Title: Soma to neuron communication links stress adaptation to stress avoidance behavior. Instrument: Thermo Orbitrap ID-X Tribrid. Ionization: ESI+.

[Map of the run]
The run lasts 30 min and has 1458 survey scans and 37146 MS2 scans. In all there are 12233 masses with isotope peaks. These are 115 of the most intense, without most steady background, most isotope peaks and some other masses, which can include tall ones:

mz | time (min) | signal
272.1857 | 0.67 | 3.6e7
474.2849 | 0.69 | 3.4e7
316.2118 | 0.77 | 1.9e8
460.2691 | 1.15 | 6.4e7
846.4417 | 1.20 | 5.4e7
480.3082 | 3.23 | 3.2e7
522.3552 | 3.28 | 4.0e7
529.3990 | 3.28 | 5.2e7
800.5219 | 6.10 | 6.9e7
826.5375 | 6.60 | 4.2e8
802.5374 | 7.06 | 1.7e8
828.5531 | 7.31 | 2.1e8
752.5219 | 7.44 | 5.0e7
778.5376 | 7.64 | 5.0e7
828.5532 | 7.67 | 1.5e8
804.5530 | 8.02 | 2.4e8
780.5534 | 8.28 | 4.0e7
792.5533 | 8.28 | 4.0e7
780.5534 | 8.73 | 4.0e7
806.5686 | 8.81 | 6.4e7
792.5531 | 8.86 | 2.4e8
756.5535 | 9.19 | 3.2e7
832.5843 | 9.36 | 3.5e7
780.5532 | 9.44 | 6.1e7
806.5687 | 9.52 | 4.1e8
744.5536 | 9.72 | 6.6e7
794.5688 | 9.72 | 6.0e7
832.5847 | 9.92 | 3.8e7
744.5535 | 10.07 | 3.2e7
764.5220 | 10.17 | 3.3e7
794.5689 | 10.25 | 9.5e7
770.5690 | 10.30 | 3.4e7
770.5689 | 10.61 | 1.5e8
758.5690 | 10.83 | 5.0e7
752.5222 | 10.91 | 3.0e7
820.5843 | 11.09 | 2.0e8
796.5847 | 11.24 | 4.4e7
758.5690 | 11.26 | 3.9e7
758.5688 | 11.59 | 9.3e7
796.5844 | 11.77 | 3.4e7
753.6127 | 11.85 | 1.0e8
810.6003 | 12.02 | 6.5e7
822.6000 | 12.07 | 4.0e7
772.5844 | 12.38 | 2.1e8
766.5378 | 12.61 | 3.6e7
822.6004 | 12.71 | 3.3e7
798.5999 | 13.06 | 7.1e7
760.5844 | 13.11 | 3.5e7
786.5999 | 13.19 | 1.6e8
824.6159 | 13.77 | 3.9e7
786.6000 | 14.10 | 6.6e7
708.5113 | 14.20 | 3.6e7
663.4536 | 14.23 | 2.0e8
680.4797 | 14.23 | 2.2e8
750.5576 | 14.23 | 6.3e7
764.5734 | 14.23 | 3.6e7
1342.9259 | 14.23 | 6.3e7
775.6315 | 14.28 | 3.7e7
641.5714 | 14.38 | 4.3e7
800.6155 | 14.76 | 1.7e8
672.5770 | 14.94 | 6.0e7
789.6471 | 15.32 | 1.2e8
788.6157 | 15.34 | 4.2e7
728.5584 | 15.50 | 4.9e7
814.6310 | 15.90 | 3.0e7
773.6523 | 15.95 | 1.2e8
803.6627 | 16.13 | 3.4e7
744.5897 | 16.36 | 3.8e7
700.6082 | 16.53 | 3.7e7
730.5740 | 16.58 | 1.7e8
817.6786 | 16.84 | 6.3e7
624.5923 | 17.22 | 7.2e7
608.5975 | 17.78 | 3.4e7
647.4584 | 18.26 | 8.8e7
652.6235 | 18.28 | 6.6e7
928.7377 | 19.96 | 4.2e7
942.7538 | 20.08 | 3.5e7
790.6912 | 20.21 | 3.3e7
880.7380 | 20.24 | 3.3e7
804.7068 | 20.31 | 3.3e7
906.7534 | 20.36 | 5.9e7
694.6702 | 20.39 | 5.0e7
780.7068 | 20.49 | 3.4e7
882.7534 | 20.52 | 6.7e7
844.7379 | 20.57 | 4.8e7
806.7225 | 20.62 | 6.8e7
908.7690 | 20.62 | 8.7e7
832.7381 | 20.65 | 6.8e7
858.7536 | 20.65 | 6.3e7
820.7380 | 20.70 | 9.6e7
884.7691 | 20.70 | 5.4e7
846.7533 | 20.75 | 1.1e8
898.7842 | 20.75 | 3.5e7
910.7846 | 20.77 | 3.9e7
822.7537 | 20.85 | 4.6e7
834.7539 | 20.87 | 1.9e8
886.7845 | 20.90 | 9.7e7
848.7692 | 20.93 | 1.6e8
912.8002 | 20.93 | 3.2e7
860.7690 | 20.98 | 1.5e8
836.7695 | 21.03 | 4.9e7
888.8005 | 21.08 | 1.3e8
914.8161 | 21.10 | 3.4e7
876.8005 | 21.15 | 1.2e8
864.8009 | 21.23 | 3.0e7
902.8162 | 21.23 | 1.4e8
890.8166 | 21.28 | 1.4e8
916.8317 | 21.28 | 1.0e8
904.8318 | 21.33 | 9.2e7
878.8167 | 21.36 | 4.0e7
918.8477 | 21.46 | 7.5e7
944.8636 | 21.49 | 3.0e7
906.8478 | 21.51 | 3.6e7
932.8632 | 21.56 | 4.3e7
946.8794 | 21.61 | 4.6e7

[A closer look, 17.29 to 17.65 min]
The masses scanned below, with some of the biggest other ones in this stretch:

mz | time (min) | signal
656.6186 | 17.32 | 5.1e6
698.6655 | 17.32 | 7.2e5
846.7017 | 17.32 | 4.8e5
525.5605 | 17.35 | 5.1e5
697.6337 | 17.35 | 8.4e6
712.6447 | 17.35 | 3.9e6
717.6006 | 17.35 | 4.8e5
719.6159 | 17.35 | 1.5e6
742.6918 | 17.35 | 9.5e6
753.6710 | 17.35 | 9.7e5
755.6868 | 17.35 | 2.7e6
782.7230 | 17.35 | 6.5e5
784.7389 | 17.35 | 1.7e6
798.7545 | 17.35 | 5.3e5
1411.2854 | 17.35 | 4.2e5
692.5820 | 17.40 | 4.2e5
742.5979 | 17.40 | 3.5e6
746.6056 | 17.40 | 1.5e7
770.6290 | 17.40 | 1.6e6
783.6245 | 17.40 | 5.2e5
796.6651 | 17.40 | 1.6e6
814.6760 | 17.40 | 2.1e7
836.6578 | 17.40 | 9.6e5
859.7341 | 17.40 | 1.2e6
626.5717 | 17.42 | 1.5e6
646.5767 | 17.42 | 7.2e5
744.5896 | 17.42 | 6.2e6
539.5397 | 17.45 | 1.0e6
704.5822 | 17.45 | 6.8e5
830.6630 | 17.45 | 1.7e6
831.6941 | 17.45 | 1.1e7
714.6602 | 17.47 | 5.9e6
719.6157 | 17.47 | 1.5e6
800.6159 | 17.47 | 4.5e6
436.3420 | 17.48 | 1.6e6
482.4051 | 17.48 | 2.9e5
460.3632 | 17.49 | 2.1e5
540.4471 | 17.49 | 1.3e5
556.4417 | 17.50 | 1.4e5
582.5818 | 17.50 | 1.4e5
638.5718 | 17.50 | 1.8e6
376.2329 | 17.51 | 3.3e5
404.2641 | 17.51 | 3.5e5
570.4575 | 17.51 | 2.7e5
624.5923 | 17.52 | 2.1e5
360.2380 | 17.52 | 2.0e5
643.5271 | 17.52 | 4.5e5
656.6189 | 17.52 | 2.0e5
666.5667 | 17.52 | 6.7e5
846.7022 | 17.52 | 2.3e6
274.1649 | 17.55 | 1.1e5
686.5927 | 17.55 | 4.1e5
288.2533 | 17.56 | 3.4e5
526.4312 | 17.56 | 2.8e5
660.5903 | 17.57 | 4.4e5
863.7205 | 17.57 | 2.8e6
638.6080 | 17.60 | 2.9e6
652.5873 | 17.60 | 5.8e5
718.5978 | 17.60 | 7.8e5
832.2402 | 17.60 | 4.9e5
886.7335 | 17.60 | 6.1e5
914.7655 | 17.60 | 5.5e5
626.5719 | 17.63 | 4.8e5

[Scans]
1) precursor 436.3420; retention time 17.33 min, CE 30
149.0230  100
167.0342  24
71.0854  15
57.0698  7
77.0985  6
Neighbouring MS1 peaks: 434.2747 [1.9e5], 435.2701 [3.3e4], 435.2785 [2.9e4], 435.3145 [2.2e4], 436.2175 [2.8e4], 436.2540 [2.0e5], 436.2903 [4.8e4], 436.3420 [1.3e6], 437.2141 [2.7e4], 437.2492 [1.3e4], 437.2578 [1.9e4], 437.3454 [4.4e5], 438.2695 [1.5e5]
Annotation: Likely formula C26H42O4 ([M+NH4]+, ion C26H46NO4+). Confidence 0.93.
Ranked candidates for C26H42O4 [M+NH4]+:
  Dinonyl phthalate, CCCCCCCCCOC(=O)c1ccccc1C(=O)OCCCCCCCCC: 0.11
  Octyl decyl phthalate, CCCCCCCCCCOC(=O)c1ccccc1C(=O)OCCCCCCCC: 0.05
  1-O-heptyl 2-O-undecyl benzene-1,2-dicarboxylate, CCCCCCCCCCCOC(=O)c1ccccc1C(=O)OCCCCCCC: 0.04
  bis(2-ethylheptyl) benzene-1,2-dicarboxylate, CCCCCC(CC)COC(=O)c1ccccc1C(=O)OCC(CC)CCCCC: 0.03
  none of these: 0.77
Peaks:
  57.0698 C4H9+
  71.0854 C5H11+
  149.0230 C8H5O3+
  167.0342 C8H7O4+

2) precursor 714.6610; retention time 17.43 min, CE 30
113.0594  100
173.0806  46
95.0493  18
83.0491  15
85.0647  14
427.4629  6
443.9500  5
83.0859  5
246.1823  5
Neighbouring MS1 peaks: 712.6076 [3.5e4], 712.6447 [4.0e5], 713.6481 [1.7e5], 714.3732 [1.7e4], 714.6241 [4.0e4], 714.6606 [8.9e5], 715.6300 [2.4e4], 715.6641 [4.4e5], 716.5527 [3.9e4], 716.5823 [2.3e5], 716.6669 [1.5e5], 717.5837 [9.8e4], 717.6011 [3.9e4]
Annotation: Ion C43H88NO6+; neutral C43H84O6, RDBE 2; structure open.
Peaks:
  83.0491 C5H7O+
  83.0859 C6H11+
  85.0647 C5H9O+
  95.0493 C6H7O+
  113.0594 C6H9O2+
  173.0806 C8H13O4+

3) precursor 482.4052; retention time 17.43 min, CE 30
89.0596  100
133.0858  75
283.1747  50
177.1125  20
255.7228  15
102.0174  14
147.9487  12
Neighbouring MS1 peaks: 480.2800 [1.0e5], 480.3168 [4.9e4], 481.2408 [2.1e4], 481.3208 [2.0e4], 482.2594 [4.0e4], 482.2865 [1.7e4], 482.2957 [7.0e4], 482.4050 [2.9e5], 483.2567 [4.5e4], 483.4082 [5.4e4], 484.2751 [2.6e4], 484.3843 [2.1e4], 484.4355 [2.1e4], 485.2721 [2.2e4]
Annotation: Likely formula C25H52O7 ([M+NH4]+, ion C25H56NO7+). Confidence 0.92.
Ranked candidates for C25H52O7 [M+NH4]+:
  CCCCCCCCCCCCCOCCOCCOCCOCCOCCOCCO: 0.28
  CCCCCCCCCCCC(C)OCCOCCOCCOCCOCCOCCO (in silico): 0.06
  none of these: 0.66
Peaks:
  283.1747 C12H27O7+

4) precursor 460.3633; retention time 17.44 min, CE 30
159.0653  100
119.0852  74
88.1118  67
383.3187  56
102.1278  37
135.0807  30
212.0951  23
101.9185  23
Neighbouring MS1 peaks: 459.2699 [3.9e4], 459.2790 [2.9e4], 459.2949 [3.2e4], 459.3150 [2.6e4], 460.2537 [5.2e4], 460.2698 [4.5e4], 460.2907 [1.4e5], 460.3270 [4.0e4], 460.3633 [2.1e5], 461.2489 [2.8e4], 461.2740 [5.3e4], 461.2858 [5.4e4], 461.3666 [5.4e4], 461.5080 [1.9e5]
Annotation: The ion is C25H50NO6+. Confidence 0.96.
Peaks:
  119.0852 C9H11+
  135.0807 C9H11O+
  159.0653 C7H11O4+

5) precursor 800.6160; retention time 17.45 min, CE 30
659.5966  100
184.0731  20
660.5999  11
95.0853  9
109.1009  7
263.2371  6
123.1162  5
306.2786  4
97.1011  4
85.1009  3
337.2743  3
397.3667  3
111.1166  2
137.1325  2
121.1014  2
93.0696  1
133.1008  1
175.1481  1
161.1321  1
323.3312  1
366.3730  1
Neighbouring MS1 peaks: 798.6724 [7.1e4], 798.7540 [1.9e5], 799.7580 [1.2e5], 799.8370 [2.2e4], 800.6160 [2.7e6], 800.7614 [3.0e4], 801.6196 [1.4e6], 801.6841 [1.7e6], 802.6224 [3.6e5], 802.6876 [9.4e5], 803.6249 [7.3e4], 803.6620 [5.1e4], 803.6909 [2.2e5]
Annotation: The ion is C45H87NO8P+. Confidence 1.00.
Peaks:
  95.0853 C7H11+
  109.1009 C8H13+
  123.1162 C9H15+
  184.0731 C5H15NO4P+
  263.2371 C18H31O+
  659.5966 C43H79O4+

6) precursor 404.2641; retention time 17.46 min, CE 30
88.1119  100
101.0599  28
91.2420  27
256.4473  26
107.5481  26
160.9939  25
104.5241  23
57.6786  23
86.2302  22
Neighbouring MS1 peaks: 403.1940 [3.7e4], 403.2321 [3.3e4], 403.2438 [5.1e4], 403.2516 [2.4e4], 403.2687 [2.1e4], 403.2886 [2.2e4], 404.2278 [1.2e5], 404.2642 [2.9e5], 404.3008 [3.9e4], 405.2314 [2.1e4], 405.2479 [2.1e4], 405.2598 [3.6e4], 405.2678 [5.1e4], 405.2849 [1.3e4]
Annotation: Best ion formula, uncertain: C20H38NO7+. Another ion of the same compound would help confirm this.

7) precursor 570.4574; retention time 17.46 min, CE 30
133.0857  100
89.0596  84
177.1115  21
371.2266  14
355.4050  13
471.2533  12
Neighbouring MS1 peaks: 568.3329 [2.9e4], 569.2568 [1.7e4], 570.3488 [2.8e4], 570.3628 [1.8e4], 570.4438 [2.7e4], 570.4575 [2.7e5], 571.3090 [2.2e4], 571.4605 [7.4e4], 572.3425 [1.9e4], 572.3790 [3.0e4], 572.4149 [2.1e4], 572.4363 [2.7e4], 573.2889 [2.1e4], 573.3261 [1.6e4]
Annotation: Likely formula C29H60O9 ([M+NH4]+, ion C29H64NO9+). Confidence 0.94. Class: Organooxygen compounds.
Ranked candidates for C29H60O9 [M+NH4]+:
  CCCCCCCCCCCC(C)OCCOCCOCCOCCOCCOCCOCCOCCO: 0.26
  CCCCCCCCCCCCCOCCOCCOCCOCCOCCOCCOCCOCCO: 0.14
  CCCCCCCCCCC(CC)OCCOCCOCCOCCOCCOCCOCCOCCO (in silico): 0.04
  CCCCCCC(CCCCCC)OCCOCCOCCOCCOCCOCCOCCOCCO (in silico): 0.03
  none of these: 0.53
Peaks:
  89.0596 C4H9O2+
  133.0857 C6H13O3+
  177.1115 C8H17O4+
  371.2266 C16H35O9+

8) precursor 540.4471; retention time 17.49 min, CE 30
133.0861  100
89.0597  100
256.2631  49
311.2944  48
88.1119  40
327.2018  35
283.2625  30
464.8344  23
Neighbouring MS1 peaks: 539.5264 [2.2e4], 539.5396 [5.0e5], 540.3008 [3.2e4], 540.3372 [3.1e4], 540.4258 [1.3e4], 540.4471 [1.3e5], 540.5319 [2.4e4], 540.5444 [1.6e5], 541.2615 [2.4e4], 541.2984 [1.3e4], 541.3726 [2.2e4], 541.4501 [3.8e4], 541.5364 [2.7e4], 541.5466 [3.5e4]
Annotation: The ion is C28H62NO8+. Confidence 0.97.
Peaks:
  256.2631 C16H34NO+
  283.2625 C18H35O2+

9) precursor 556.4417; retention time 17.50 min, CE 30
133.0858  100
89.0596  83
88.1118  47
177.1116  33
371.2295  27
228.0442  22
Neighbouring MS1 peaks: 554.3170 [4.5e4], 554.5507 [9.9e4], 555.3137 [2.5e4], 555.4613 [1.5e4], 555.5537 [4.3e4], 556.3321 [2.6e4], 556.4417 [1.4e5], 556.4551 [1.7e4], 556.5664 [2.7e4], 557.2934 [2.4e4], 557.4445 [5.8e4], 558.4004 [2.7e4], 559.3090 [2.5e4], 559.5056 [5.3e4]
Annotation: The ion is C28H62NO9+. Confidence 1.00.
Peaks:
  89.0596 C4H9O2+
  133.0858 C6H13O3+
  177.1116 C8H17O4+

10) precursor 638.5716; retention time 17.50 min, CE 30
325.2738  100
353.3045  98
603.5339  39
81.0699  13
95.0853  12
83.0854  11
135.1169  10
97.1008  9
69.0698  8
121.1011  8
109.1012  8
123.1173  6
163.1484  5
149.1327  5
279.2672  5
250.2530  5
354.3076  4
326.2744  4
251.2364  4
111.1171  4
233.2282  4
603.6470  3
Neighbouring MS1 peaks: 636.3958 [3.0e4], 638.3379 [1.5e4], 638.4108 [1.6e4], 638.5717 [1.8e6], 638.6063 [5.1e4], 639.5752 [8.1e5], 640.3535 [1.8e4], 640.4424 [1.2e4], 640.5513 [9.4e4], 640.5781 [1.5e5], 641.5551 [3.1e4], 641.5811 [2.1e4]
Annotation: Fragments are those of a diacylglycerol. Mass fits DG 17:1_19:1, C39H72O5, as [M+NH4]+.
Peaks:
  69.0698 C5H9+
  81.0699 C6H9+
  83.0854 C6H11+
  95.0853 C7H11+
  97.1008 C7H13+
  109.1012 C8H13+
  121.1011 C9H13+
  123.1173 C9H15+
  135.1169 C10H15+
  149.1327 C11H17+
  163.1484 C12H19+
  250.2530 C17H32N+
  279.2672 C19H35O+
  325.2738 C20H37O3+
  353.3045 C22H41O3+
  603.5339 C39H71O4+ (H2O + NH3 lost)

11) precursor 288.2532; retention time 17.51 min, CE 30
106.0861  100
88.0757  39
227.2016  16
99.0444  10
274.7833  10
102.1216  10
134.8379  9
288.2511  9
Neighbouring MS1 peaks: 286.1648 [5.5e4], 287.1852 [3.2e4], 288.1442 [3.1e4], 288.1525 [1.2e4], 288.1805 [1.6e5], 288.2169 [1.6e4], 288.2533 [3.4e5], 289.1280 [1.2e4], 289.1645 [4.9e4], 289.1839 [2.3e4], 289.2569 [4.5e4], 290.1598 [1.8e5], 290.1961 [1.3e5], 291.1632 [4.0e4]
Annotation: [M+H]+ of C16H33NO3: Lauryl diethanolamide, CCCCCCCCCCCC(=O)N(CCO)CCO, or an isomer much like it. Confidence 0.97.
Ranked candidates for C16H33NO3 [M+H]+:
  Lauryl diethanolamide, CCCCCCCCCCCC(=O)N(CCO)CCO: 0.16
  none of these: 0.84
Peaks:
  88.0757 C4H10NO+
  99.0444 C5H7O2+
  106.0861 C4H12NO2+
  288.2511 precursor

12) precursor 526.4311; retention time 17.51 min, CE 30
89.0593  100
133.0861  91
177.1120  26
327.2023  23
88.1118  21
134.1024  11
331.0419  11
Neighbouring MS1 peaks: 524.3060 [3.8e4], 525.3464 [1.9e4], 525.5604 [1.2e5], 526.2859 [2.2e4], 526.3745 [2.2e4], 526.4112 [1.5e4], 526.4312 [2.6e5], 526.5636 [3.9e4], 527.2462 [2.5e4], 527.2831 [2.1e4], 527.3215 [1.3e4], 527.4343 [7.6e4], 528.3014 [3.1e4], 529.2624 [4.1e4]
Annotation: The ion is C27H60NO8+. Confidence 0.99. Class: Organooxygen compounds.

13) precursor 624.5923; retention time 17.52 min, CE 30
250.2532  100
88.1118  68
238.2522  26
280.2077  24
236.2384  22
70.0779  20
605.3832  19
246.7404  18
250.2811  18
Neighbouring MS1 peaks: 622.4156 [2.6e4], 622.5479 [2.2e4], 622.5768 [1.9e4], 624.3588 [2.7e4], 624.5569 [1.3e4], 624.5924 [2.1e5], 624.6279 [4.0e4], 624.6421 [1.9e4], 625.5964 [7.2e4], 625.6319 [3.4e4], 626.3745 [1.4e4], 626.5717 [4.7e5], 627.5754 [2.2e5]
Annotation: The ion is C39H78NO4+. Confidence 0.93.
Peaks:
  88.1118 C5H14N+
  238.2522 C16H32N+
  250.2532 C17H32N+

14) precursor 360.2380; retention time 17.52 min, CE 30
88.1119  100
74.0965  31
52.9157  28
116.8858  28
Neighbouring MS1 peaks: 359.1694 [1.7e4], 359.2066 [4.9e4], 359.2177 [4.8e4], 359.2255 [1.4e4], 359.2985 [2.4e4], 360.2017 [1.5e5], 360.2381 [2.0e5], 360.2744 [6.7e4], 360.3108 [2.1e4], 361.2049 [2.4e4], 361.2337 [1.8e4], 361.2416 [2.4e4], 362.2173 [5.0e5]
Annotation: Best ion formula, uncertain: C18H34NO6+. Another ion of the same compound would help confirm this. Confidence 0.82. The spectrum may be mixed.
Peaks:
  74.0965 C4H12N+
  88.1119 C5H14N+

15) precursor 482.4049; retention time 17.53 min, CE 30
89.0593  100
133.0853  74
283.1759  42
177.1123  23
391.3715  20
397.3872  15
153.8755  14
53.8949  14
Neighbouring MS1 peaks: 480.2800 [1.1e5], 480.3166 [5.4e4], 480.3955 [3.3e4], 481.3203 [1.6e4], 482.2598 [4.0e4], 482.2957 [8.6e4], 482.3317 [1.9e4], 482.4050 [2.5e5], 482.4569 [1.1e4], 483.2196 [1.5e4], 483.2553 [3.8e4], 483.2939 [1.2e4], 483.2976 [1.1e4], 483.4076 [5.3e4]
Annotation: Likely formula C25H52O7 ([M+NH4]+, ion C25H56NO7+). Confidence 0.91. Class: Organooxygen compounds.
Ranked candidates for C25H52O7 [M+NH4]+:
  CCCCCCCCCCCCCOCCOCCOCCOCCOCCOCCO: 0.28
  CCCCCCCCCCCC(C)OCCOCCOCCOCCOCCOCCO (in silico): 0.06
  none of these: 0.66

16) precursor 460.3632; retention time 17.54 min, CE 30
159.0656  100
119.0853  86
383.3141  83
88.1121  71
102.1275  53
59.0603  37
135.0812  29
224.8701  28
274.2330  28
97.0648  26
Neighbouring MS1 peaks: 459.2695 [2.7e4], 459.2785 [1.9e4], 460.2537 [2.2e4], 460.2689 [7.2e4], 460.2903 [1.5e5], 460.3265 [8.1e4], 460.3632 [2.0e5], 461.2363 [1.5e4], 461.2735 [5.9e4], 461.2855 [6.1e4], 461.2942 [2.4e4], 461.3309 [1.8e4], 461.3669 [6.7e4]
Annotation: The ion is C25H50NO6+. Confidence 0.96.
Peaks:
  97.0648 C6H9O+
  119.0853 C9H11+
  159.0656 C7H11O4+
  383.3141 C23H43O4+ (C2H7NO2 lost)

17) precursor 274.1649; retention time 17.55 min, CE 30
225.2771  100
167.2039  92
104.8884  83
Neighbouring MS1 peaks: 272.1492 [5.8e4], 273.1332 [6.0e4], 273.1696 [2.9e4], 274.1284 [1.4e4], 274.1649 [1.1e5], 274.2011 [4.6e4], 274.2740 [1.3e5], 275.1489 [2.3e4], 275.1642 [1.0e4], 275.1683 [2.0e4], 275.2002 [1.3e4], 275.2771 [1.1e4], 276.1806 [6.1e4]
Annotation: The ion is C13H24NO5+. This scan alone may not settle the call. The spectrum may be mixed.

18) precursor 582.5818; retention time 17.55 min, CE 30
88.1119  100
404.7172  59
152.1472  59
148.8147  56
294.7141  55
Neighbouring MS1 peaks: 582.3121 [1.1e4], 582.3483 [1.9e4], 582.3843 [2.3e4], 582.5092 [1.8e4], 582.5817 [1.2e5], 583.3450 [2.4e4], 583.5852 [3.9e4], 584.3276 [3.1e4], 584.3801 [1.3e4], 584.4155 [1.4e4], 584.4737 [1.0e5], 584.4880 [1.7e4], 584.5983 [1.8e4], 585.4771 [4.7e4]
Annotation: Best ion formula, uncertain: C37H76NO3+. Much of the strong signal is not assigned to this ion.

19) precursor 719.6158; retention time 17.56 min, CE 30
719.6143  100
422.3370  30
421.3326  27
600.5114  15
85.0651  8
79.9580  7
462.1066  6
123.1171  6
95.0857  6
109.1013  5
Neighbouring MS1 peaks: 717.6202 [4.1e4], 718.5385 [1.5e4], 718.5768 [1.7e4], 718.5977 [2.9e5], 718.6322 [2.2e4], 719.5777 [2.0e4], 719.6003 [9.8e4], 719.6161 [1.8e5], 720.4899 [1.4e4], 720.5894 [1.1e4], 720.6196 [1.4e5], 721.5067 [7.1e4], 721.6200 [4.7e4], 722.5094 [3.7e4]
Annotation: Fragments with one fitting formula: 109.1013 C8H13+, 95.0857 C7H11+, 85.0651 C5H9O+.

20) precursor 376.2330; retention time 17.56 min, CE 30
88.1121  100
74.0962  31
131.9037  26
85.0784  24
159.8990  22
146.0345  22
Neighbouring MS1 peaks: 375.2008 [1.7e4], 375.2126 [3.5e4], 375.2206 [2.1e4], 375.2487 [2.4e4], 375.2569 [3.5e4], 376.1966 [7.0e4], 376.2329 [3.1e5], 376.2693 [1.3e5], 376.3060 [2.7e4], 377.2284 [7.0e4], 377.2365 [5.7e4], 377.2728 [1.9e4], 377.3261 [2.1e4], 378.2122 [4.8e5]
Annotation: Best ion formula, uncertain: C18H34NO7+. This scan alone may not settle the call. Confidence 0.83.
Peaks:
  74.0962 C4H12N+
  88.1121 C5H14N+

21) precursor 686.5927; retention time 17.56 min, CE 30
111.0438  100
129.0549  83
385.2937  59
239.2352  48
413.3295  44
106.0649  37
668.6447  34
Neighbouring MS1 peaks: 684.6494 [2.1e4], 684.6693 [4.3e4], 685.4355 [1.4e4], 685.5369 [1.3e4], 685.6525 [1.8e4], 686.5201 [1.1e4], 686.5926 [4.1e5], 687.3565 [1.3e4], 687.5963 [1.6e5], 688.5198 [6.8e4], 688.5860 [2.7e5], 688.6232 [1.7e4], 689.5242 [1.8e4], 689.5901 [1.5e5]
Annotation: The ion is C40H80NO7+. Confidence 0.99.
Peaks:
  111.0438 C6H7O2+
  129.0549 C6H9O3+
  385.2937 C22H41O5+

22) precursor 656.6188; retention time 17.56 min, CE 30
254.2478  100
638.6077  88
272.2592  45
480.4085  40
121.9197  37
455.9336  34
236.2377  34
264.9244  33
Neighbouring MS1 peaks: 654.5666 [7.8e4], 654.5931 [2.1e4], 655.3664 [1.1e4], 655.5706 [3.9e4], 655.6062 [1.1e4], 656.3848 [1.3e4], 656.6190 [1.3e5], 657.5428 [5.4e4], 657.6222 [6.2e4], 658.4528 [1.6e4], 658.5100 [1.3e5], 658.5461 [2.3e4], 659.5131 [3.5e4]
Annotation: Tentatively the lipid Cer 40:0;O4 (C40H81NO5, [M+H]+). Confidence 0.69.
Peaks:
  236.2377 C16H30N+
  254.2478 C16H32NO+
  638.6077 C40H80NO4+ (H2O lost)

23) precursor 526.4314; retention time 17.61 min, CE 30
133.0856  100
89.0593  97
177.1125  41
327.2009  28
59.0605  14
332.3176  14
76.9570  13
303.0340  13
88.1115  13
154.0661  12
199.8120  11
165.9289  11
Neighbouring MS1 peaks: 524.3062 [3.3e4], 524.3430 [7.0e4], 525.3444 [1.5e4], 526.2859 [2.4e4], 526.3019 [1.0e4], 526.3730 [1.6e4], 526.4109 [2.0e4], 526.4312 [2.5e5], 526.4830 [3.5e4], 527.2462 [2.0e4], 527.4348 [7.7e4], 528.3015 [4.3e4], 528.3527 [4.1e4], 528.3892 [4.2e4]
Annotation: Likely formula C27H56O8 ([M+NH4]+, ion C27H60NO8+). Confidence 0.85. Class: Organooxygen compounds.
Ranked candidates for C27H56O8 [M+NH4]+:
  CCCCCCCCCCCCCOCCOCCOCCOCCOCCOCCOCCO: 0.26
  CCCCCCCCCCCC(C)OCCOCCOCCOCCOCCOCCOCCO (in silico): 0.06
  none of these: 0.68
Peaks:
  327.2009 C14H31O8+

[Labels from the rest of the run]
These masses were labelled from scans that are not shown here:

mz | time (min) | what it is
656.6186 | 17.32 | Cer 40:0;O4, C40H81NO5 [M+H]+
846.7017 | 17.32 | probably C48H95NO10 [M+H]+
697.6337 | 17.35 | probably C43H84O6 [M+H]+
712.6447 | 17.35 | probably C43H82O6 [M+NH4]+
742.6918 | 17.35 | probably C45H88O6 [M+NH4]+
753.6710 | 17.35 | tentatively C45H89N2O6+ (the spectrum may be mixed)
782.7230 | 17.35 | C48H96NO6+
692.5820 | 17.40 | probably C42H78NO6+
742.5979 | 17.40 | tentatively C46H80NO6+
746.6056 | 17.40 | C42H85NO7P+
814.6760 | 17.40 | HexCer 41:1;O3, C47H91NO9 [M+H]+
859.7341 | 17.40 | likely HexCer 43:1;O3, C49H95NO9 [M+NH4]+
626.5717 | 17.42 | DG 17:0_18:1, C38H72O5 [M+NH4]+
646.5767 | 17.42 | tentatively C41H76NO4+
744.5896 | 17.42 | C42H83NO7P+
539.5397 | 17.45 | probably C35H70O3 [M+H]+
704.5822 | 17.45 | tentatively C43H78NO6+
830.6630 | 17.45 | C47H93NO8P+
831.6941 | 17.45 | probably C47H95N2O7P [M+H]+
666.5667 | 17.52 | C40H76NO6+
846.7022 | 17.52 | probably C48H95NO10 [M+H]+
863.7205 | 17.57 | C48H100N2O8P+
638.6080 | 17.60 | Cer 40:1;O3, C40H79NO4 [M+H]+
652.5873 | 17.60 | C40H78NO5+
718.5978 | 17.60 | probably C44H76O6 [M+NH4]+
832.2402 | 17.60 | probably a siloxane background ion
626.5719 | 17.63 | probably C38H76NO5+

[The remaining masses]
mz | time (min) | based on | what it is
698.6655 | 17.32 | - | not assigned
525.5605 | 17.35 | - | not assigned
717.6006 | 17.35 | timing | probably [M+Na]+ of the molecule that gives 712.6447 (C43H82O6)
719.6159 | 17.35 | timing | probably [M+Na]+ of the molecule that gives 697.6337 (C43H84O6)
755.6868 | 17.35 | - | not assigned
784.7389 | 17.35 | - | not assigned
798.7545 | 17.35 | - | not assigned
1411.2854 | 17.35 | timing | probably [2M+NH4]+ of the molecule that gives 697.6337 (C43H84O6)
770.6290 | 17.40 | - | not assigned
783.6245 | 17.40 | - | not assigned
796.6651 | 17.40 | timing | probably [M+H-H2O]+ of the molecule that gives 814.6760 (HexCer 41:1;O3)
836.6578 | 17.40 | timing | probably [M+Na]+ of the molecule that gives 814.6760 (HexCer 41:1;O3)
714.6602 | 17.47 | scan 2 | C43H88NO6+
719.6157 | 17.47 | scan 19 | not assigned
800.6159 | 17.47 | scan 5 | C45H87NO8P+
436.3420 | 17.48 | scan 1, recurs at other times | probably C26H42O4 [M+NH4]+ (perhaps background, or a peak's tail)
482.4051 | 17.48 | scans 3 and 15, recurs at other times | probably C25H52O7 [M+NH4]+ (perhaps background, or a peak's tail)
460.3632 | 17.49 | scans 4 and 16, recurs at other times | C25H50NO6+ (perhaps background, or a peak's tail)
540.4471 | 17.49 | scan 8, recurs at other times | C28H62NO8+ (perhaps background, or a peak's tail)
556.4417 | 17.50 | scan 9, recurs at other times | C28H62NO9+ (perhaps background, or a peak's tail)
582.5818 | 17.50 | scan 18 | tentatively C37H76NO3+ (the spectrum may be mixed)
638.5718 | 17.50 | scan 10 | DG 17:1_19:1, C39H72O5 [M+NH4]+
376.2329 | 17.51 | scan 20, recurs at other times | tentatively C18H34NO7+ (perhaps background, or a peak's tail)
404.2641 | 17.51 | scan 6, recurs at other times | tentatively C20H38NO7+ (perhaps background, or a peak's tail)
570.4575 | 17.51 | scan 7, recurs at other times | probably C29H60O9 [M+NH4]+ (perhaps background, or a peak's tail)
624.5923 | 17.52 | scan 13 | C39H78NO4+
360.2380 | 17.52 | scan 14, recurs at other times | tentatively C18H34NO6+ (the spectrum may be mixed) (perhaps background, or a peak's tail)
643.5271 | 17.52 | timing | probably [M+Na]+ of the molecule that gives 638.5718 (DG 17:1_19:1)
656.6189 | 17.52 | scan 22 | tentatively Cer 40:0;O4, C40H81NO5 [M+H]+
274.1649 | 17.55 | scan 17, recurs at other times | probably C13H24NO5+ (the spectrum may be mixed) (perhaps background, or a peak's tail)
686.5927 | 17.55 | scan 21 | C40H80NO7+
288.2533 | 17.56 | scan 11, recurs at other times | Lauryl diethanolamide or an isomer, C16H33NO3 [M+H]+, usually a lab contaminant (perhaps background, or a peak's tail)
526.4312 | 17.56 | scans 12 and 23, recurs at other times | probably C27H56O8 [M+NH4]+ (perhaps background, or a peak's tail)
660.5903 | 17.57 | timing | probably [M+Na]+ of the molecule that gives 638.6080 (Cer 40:1;O3)
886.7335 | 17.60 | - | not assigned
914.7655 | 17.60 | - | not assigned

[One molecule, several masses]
- At 17.35 min, 3 masses probably come from one molecule, C43H84O6: 697.6337 [M+H]+, 719.6159 [M+Na]+ and 1411.2854 [2M+NH4]+.
- At 17.35 min, 2 masses probably come from one molecule, C43H82O6: 712.6447 [M+NH4]+ and 717.6006 [M+Na]+.
- At 17.40 min, 3 masses probably come from one molecule, HexCer 41:1;O3 (C47H91NO9): 814.6760 [M+H]+, 836.6578 [M+Na]+ and 796.6651 [M+H-H2O]+.
- At 17.50 min, 2 masses probably come from one molecule, DG 17:1_19:1 (C39H72O5): 638.5718 [M+NH4]+ and 643.5271 [M+Na]+.
- At 17.60 min, 2 masses probably come from one molecule, Cer 40:1;O3 (C40H79NO4): 638.6080 [M+H]+ and 660.5903 [M+Na]+.